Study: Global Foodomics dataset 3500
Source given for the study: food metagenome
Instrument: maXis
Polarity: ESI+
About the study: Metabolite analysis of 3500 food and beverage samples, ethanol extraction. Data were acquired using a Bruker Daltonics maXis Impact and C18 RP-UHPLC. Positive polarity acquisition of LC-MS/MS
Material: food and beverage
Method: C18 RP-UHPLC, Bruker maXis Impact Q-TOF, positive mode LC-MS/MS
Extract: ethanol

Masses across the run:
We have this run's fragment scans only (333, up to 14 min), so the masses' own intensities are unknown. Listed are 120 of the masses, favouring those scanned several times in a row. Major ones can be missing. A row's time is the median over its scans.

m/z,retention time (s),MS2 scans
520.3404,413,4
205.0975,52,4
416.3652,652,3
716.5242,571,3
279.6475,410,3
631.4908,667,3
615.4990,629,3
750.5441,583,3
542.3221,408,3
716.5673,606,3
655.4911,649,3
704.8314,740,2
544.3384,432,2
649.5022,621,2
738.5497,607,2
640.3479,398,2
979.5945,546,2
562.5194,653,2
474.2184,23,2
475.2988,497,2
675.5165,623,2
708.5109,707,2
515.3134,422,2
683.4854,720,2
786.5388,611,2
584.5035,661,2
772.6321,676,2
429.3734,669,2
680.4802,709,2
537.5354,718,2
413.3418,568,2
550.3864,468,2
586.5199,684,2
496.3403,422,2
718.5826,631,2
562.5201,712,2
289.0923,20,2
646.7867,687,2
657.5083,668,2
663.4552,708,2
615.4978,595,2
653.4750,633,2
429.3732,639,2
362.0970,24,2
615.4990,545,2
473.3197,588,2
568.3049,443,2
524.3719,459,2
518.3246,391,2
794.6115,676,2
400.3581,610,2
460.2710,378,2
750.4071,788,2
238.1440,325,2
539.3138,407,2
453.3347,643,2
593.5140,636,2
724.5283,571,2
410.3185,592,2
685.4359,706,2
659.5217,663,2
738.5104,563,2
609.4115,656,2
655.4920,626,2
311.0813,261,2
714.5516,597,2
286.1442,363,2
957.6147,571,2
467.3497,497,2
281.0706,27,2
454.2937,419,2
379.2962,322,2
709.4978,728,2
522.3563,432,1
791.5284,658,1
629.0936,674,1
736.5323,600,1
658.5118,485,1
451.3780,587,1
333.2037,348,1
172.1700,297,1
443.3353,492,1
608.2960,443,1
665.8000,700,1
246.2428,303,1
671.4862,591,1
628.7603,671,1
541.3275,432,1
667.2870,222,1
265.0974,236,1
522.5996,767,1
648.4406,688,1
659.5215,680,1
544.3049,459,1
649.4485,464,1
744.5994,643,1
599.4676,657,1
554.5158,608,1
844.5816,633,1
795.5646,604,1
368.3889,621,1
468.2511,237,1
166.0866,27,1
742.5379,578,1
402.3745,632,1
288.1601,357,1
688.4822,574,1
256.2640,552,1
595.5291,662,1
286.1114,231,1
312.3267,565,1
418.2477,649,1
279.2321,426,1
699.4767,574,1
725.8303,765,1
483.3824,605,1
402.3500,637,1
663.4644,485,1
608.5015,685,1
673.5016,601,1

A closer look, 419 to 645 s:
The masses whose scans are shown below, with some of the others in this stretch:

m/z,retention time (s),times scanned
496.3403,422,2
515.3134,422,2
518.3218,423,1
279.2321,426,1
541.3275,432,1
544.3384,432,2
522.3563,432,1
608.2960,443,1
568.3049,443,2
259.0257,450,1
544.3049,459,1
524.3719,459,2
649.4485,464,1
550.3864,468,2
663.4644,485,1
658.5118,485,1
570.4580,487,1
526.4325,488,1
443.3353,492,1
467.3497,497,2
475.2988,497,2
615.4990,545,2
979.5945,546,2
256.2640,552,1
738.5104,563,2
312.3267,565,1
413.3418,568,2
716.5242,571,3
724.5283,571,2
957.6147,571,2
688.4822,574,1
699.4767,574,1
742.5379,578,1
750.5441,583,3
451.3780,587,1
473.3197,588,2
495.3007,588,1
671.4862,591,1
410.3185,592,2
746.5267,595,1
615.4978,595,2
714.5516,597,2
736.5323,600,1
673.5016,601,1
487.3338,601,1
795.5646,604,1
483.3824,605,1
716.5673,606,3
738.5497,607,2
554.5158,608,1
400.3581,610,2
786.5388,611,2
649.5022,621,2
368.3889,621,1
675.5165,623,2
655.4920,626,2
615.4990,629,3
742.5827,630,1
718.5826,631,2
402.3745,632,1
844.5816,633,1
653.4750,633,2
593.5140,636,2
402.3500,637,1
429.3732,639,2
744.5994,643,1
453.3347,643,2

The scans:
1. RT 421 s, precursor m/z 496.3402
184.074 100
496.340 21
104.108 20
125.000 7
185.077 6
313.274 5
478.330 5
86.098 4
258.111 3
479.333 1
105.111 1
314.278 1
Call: Level 3: LPC 16:0 | C24H50NO7P | [M+H]+.
Peak assignments: 104.108: C5H14NO+; 125.000: C2H6O4P+; 184.074: C5H15NO4P+; 313.274: C19H37O3+; 478.330: C24H49NO6P+ loss of H2O; 496.340: precursor

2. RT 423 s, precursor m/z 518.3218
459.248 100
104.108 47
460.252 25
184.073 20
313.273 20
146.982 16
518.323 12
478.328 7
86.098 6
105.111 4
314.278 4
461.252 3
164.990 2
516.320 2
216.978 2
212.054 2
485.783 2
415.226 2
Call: Elutes with scan 1, and the two masses fit one molecule, C24H50NO7P, as [M+H]+ there and [M+Na]+ here. A weak lead: LPC 16:0, C24H50NO7P, [M+Na]+.

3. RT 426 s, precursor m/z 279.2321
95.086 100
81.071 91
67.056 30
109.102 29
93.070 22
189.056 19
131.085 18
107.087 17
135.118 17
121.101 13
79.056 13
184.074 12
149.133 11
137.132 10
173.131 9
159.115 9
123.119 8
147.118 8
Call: Ion formula C18H31O2+; adduct and structure open. (p = 0.98). Likely class: Fatty Acyls. A better scan would help confirm this.
Peak assignments: 93.070: C7H9+; 95.086: C7H11+; 109.102: C8H13+; 131.085: C10H11+; 135.118: C10H15+; 147.118: C11H15+; 149.133: C11H17+

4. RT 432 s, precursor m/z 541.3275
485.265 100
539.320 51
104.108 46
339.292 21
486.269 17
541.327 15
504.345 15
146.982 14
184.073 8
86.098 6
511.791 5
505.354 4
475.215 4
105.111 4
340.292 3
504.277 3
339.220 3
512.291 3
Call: Precursor loses C4H8 to 485.265. Fragments with one fitting formula: 104.108 C5H14NO+. Commonly read as 104.108 (choline), though other structures fit.

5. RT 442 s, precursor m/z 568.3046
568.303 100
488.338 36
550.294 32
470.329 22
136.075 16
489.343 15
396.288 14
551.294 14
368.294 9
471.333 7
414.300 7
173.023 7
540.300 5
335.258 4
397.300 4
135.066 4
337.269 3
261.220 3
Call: Precursor loses H2O to 550.294, HPO3 to 488.338, H3PO4 to 470.329.

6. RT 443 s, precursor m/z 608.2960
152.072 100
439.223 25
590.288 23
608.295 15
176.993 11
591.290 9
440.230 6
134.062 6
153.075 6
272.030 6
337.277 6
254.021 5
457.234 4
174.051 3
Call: Best ion formula, uncertain: C29H48NNaO9P+. (p = 0.55).
Peak assignments: 152.072: C8H10NO2+; 176.993: C3H7NaO5P+; 272.030: C8H12NNaO6P+; 439.223: C21H37NaO6P+; 457.234: C21H39NaO7P+; 590.288: C29H46NNaO8P+ loss of H2O; 608.295: precursor

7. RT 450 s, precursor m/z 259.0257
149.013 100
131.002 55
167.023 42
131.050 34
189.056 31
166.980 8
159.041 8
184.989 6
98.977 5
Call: Likely metal adduct ion. (p = 0.82)

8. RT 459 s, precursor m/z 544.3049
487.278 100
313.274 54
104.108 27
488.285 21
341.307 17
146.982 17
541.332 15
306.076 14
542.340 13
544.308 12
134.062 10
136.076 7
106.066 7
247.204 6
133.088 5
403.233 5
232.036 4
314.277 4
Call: Fragments with one fitting formula: 106.066 C7H8N+, 104.108 C5H14NO+. Commonly read as 104.108 (choline), though other structures fit.

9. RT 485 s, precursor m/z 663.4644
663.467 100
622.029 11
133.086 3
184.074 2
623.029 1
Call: Best ion formula, uncertain: C33H68NaO11+. This ion alone may not settle the call.

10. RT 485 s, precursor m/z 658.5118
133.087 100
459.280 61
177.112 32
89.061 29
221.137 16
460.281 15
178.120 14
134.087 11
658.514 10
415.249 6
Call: Best ion formula, uncertain: C33H72NO11+. A better scan would help confirm this. (p = 0.76).
Peak assignments: 133.087: C6H13O3+; 459.280: C20H43O11+; 658.514: precursor
Structure candidates for C33H68O11 [M+NH4]+, most likely first: C13-Alcohol-10-ethoxylate, CCCCCCCCCCCCCOCCOCCOCCOCCOCCOCCOCCOCCOCCOCCO: 0.13; CCCCCCCCCCCC(C)OCCOCCOCCOCCOCCOCCOCCOCCOCCOCCO: 0.05; not listed: 0.82

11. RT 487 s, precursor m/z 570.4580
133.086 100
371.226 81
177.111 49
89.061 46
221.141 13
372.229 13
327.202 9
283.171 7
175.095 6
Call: Ion formula C29H64NO9+; adduct and structure open. A better scan would help confirm this.

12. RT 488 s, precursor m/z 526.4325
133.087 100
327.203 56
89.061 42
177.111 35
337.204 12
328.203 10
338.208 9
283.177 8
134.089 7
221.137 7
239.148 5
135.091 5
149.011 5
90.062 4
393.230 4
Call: Likely formula C27H56O8 ([M+NH4]+, ion C27H60NO8+). (p = 0.92). Likely class: Organooxygen compounds. A better scan would help confirm this.
Peak assignments: 283.177: C12H27O7+; 327.203: C14H31O8+
Structure candidates for C27H56O8 [M+NH4]+, most likely first: CCCCCCCCCCCCCOCCOCCOCCOCCOCCOCCOCCO: 0.15; CCCCCCCCCCCC(C)OCCOCCOCCOCCOCCOCCOCCO (in silico): 0.08; not listed: 0.77

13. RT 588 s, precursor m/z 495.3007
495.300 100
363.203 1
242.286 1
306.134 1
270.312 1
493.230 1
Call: Best ion formula, uncertain: C33H39N2O2+. A better scan would help confirm this.

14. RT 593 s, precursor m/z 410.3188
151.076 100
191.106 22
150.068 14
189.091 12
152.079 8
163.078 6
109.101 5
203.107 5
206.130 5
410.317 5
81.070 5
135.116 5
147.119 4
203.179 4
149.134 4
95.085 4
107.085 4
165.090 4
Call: Ranked ion formulas (unconfirmed): C24H45NO2P+ 0.21. Fragments with one fitting formula: 151.076 C9H11O2+, 109.101 C8H13+.

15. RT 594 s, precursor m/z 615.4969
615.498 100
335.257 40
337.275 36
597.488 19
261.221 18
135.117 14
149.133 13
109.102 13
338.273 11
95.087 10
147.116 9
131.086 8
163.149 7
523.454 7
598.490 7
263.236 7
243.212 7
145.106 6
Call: Ion formula C39H67O5+; adduct and structure open. A better scan would help confirm this.

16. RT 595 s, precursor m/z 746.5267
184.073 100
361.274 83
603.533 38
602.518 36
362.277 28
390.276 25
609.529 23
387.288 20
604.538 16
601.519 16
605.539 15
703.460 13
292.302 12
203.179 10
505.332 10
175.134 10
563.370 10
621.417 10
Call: Unassigned.

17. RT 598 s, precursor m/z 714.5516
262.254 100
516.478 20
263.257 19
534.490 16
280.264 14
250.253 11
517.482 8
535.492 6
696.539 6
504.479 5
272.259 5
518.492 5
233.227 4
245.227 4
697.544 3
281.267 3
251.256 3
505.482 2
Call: A weak lead: HexCer 34:2;O3, C40H75NO9, [M+H]+. (p = 0.53).
Peak assignments: 233.227: C17H29+; 250.253: C17H32N+; 262.254: C18H32N+; 272.259: C16H34NO2+; 280.264: C18H34NO+; 504.479: C33H62NO2+; 516.478: C34H62NO2+; 534.490: C34H64NO3+

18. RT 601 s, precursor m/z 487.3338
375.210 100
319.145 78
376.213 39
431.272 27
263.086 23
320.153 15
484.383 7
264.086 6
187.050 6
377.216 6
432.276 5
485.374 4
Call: Likely formula C30H47O3P ([M+H]+, ion C30H48O3P+).

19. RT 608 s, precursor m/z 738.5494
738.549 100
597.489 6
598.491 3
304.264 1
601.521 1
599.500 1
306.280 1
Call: Probably HexCer 34:1;O3, C40H77NO9, as [M+Na]+. This ion alone may not settle the call. (p = 0.74).
Peak assignments: 304.264: C20H34NO+; 306.280: C20H36NO+; 601.521: C39H69O4+; 738.549: precursor

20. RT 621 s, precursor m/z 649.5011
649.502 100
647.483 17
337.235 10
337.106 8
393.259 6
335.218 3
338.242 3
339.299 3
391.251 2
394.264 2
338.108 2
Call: Best ion formula, uncertain: C37H70NaO7+. A better scan would help confirm this.

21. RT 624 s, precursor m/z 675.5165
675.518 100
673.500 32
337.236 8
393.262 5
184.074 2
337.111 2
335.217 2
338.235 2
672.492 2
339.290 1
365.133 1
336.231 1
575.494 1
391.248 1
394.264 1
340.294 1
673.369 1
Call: Best ion formula, uncertain: C39H72NaO7+. A better scan would help confirm this.

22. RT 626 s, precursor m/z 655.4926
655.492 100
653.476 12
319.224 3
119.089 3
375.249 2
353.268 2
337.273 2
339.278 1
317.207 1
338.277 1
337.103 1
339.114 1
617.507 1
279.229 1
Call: Best ion formula, uncertain: C39H68NaO6+. A better scan would help confirm this.

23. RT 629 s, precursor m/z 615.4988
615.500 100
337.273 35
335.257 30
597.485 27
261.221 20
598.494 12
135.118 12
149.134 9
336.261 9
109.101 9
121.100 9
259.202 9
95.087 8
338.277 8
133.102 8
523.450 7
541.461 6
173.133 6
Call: Ion formula C39H67O5+; adduct and structure open. A better scan would help confirm this.

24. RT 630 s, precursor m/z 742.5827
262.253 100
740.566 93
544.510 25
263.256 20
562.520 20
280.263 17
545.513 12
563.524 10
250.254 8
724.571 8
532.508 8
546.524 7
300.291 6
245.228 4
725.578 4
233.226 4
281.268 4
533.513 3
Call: Likely formula C42H79NO9 ([M+H]+, ion C42H80NO9+).

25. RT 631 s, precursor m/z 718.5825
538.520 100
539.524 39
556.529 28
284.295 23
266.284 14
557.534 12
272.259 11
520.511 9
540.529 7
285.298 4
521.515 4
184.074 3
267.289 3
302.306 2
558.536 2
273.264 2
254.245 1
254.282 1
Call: Probably HexCer 34:0;O3, C40H79NO9, as [M+H]+. (p = 0.77).
Peak assignments: 266.284: C18H36N+; 272.259: C16H34NO2+; 284.295: C18H38NO+; 520.511: C34H66NO2+; 538.520: C34H68NO3+

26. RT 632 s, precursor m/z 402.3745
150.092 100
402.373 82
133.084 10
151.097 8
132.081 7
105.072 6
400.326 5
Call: Likely formula C27H47NO ([M+H]+, ion C27H48NO+). (p = 0.78).
Peak assignments: 132.081: C9H10N+; 150.092: C9H12NO+; 402.373: precursor
Structure candidates for C27H47NO [M+H]+, most likely first: N-octadecyl-3-phenylpropanamide, CCCCCCCCCCCCCCCCCCNC(=O)CCc1ccccc1: 0.18; CCCCCCCCCCCCCCCCCCNC(=O)c1ccc(CC)cc1 (in silico): 0.11; not listed: 0.71

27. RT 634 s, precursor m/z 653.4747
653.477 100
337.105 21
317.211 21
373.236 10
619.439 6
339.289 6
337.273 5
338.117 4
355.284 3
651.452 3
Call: Best ion formula, uncertain: C39H66NaO6+. (p = 0.57).
Peak assignments: 317.211: C20H29O3+; 337.273: C19H38NaO3+; 355.284: C19H40NaO4+; 373.236: C21H34NaO4+; 653.477: precursor

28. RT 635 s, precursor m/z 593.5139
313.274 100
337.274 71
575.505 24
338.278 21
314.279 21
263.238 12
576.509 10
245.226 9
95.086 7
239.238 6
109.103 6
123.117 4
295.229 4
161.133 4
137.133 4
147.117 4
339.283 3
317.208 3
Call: Best ion formula, uncertain: C37H69O5+.
Peak assignments: 95.086: C7H11+; 123.117: C9H15+; 137.133: C10H17+; 161.133: C12H17+; 239.238: C16H31O+; 245.226: C18H29+; 263.238: C18H31O+; 295.229: C18H31O3+; 313.274: C19H37O3+; 337.274: C21H37O3+; 575.505: C37H67O4+ loss of H2O

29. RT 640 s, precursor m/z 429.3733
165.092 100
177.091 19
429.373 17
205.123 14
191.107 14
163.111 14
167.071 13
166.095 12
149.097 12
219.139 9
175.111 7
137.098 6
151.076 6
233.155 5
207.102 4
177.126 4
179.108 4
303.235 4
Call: Best ion formula, uncertain: C29H49O2+. (p = 0.58).
Peak assignments: 137.098: C9H13O+; 149.097: C10H13O+; 151.076: C9H11O2+; 165.092: C10H13O2+; 177.091: C11H13O2+; 191.107: C12H15O2+; 205.123: C13H17O2+; 219.139: C14H19O2+; 233.155: C15H21O2+; 429.373: precursor

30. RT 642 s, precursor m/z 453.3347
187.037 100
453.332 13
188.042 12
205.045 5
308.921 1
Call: Best ion formula, uncertain: C28H46NaO3+. (p = 0.58).
Peak assignments: 187.037: C9H8NaO3+; 453.332: precursor
Structure candidates for C28H46O3 [M+Na]+, most likely first: Cc1c(O)cc2c(c1C=O)OC(C)(CCCC(C)CCCC(C)CCCC(C)C)CC2: 0.11; Cc1cc(O)c(C=O)c2c1OC(C)(CCCC(C)CCCC(C)CCCC(C)C)CC2: 0.10; CC(=O)c1c(O)ccc2c1OC(C)(CCCC(C)CCCC(C)CCCC(C)C)CC2: 0.06; CC(=O)c1cc2c(cc1O)OC(C)(CCCC(C)CCCC(C)CCCC(C)C)CC2: 0.04; not listed: 0.69

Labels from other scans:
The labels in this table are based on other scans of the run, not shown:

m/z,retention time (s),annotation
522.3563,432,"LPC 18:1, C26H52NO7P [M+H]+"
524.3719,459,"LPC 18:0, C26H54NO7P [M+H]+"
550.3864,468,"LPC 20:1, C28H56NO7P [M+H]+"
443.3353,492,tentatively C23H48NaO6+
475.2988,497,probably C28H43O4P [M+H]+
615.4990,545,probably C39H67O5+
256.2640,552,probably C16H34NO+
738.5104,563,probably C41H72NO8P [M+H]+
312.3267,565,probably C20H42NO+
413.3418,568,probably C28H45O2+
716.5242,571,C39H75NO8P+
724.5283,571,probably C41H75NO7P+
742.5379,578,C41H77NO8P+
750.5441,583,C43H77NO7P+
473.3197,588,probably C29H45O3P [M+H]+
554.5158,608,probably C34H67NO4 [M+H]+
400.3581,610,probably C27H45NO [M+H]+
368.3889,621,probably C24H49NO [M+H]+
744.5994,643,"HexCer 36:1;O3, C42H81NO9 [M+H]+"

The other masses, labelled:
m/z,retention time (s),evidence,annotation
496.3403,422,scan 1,"LPC 16:0, C24H50NO7P [M+H]+"
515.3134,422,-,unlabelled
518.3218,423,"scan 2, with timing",probably [M+Na]+ of the molecule that gives 496.3403 (LPC 16:0)
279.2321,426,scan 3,probably C18H31O2+
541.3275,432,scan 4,unlabelled
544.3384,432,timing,probably [M+Na]+ of the molecule that gives 522.3563 (LPC 18:1)
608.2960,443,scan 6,tentatively C29H48NNaO9P+
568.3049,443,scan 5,unlabelled
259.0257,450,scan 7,probably a metal adduct ion
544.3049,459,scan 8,unlabelled
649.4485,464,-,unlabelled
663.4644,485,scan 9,tentatively C33H68NaO11+
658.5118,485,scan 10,tentatively C33H72NO11+
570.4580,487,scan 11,probably C29H64NO9+
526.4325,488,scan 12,probably C27H56O8 [M+NH4]+
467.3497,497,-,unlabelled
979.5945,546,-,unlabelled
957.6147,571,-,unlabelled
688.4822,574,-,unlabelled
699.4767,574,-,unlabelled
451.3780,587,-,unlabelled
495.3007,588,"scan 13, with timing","tentatively C33H39N2O2+, though it may just be [M+Na]+ of the molecule that gives 473.3197 (C29H45O3P)"
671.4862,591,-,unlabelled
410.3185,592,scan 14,unlabelled
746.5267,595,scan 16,unlabelled
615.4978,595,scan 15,probably C39H67O5+
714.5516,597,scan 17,"tentatively HexCer 34:2;O3, C40H75NO9 [M+H]+"
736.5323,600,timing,probably [M+Na]+ of the molecule that gives 714.5516 (tentatively HexCer 34:2;O3)
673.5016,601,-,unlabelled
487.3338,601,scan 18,probably C30H47O3P [M+H]+
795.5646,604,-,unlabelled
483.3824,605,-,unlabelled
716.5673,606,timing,probably [M+H]+ of the molecule that gives 738.5497 (likely HexCer 34:1;O3)
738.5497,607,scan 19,"likely HexCer 34:1;O3, C40H77NO9 [M+Na]+"
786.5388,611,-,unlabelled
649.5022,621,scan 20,tentatively C37H70NaO7+
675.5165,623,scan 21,tentatively C39H72NaO7+
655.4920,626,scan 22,tentatively C39H68NaO6+
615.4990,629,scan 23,probably C39H67O5+
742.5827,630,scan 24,probably C42H79NO9 [M+H]+
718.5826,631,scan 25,"likely HexCer 34:0;O3, C40H79NO9 [M+H]+"
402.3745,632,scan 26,probably C27H47NO [M+H]+
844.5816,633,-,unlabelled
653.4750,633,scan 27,tentatively C39H66NaO6+
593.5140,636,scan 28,tentatively C37H69O5+
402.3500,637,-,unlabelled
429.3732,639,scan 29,tentatively C29H49O2+
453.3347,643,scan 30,tentatively C28H46NaO3+

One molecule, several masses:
- At 422 s, 2 masses probably come from one molecule, LPC 16:0 (C24H50NO7P): 496.3403 [M+H]+ and 518.3218 [M+Na]+.
- At 432 s, 2 masses probably come from one molecule, LPC 18:1 (C26H52NO7P): 522.3563 [M+H]+ and 544.3384 [M+Na]+.
- At 597 s, 2 masses probably come from one molecule, tentatively HexCer 34:2;O3 (C40H75NO9): 714.5516 [M+H]+ and 736.5323 [M+Na]+.
- At 607 s, 2 masses probably come from one molecule, likely HexCer 34:1;O3 (C40H77NO9): 738.5497 [M+Na]+ and 716.5673 [M+H]+.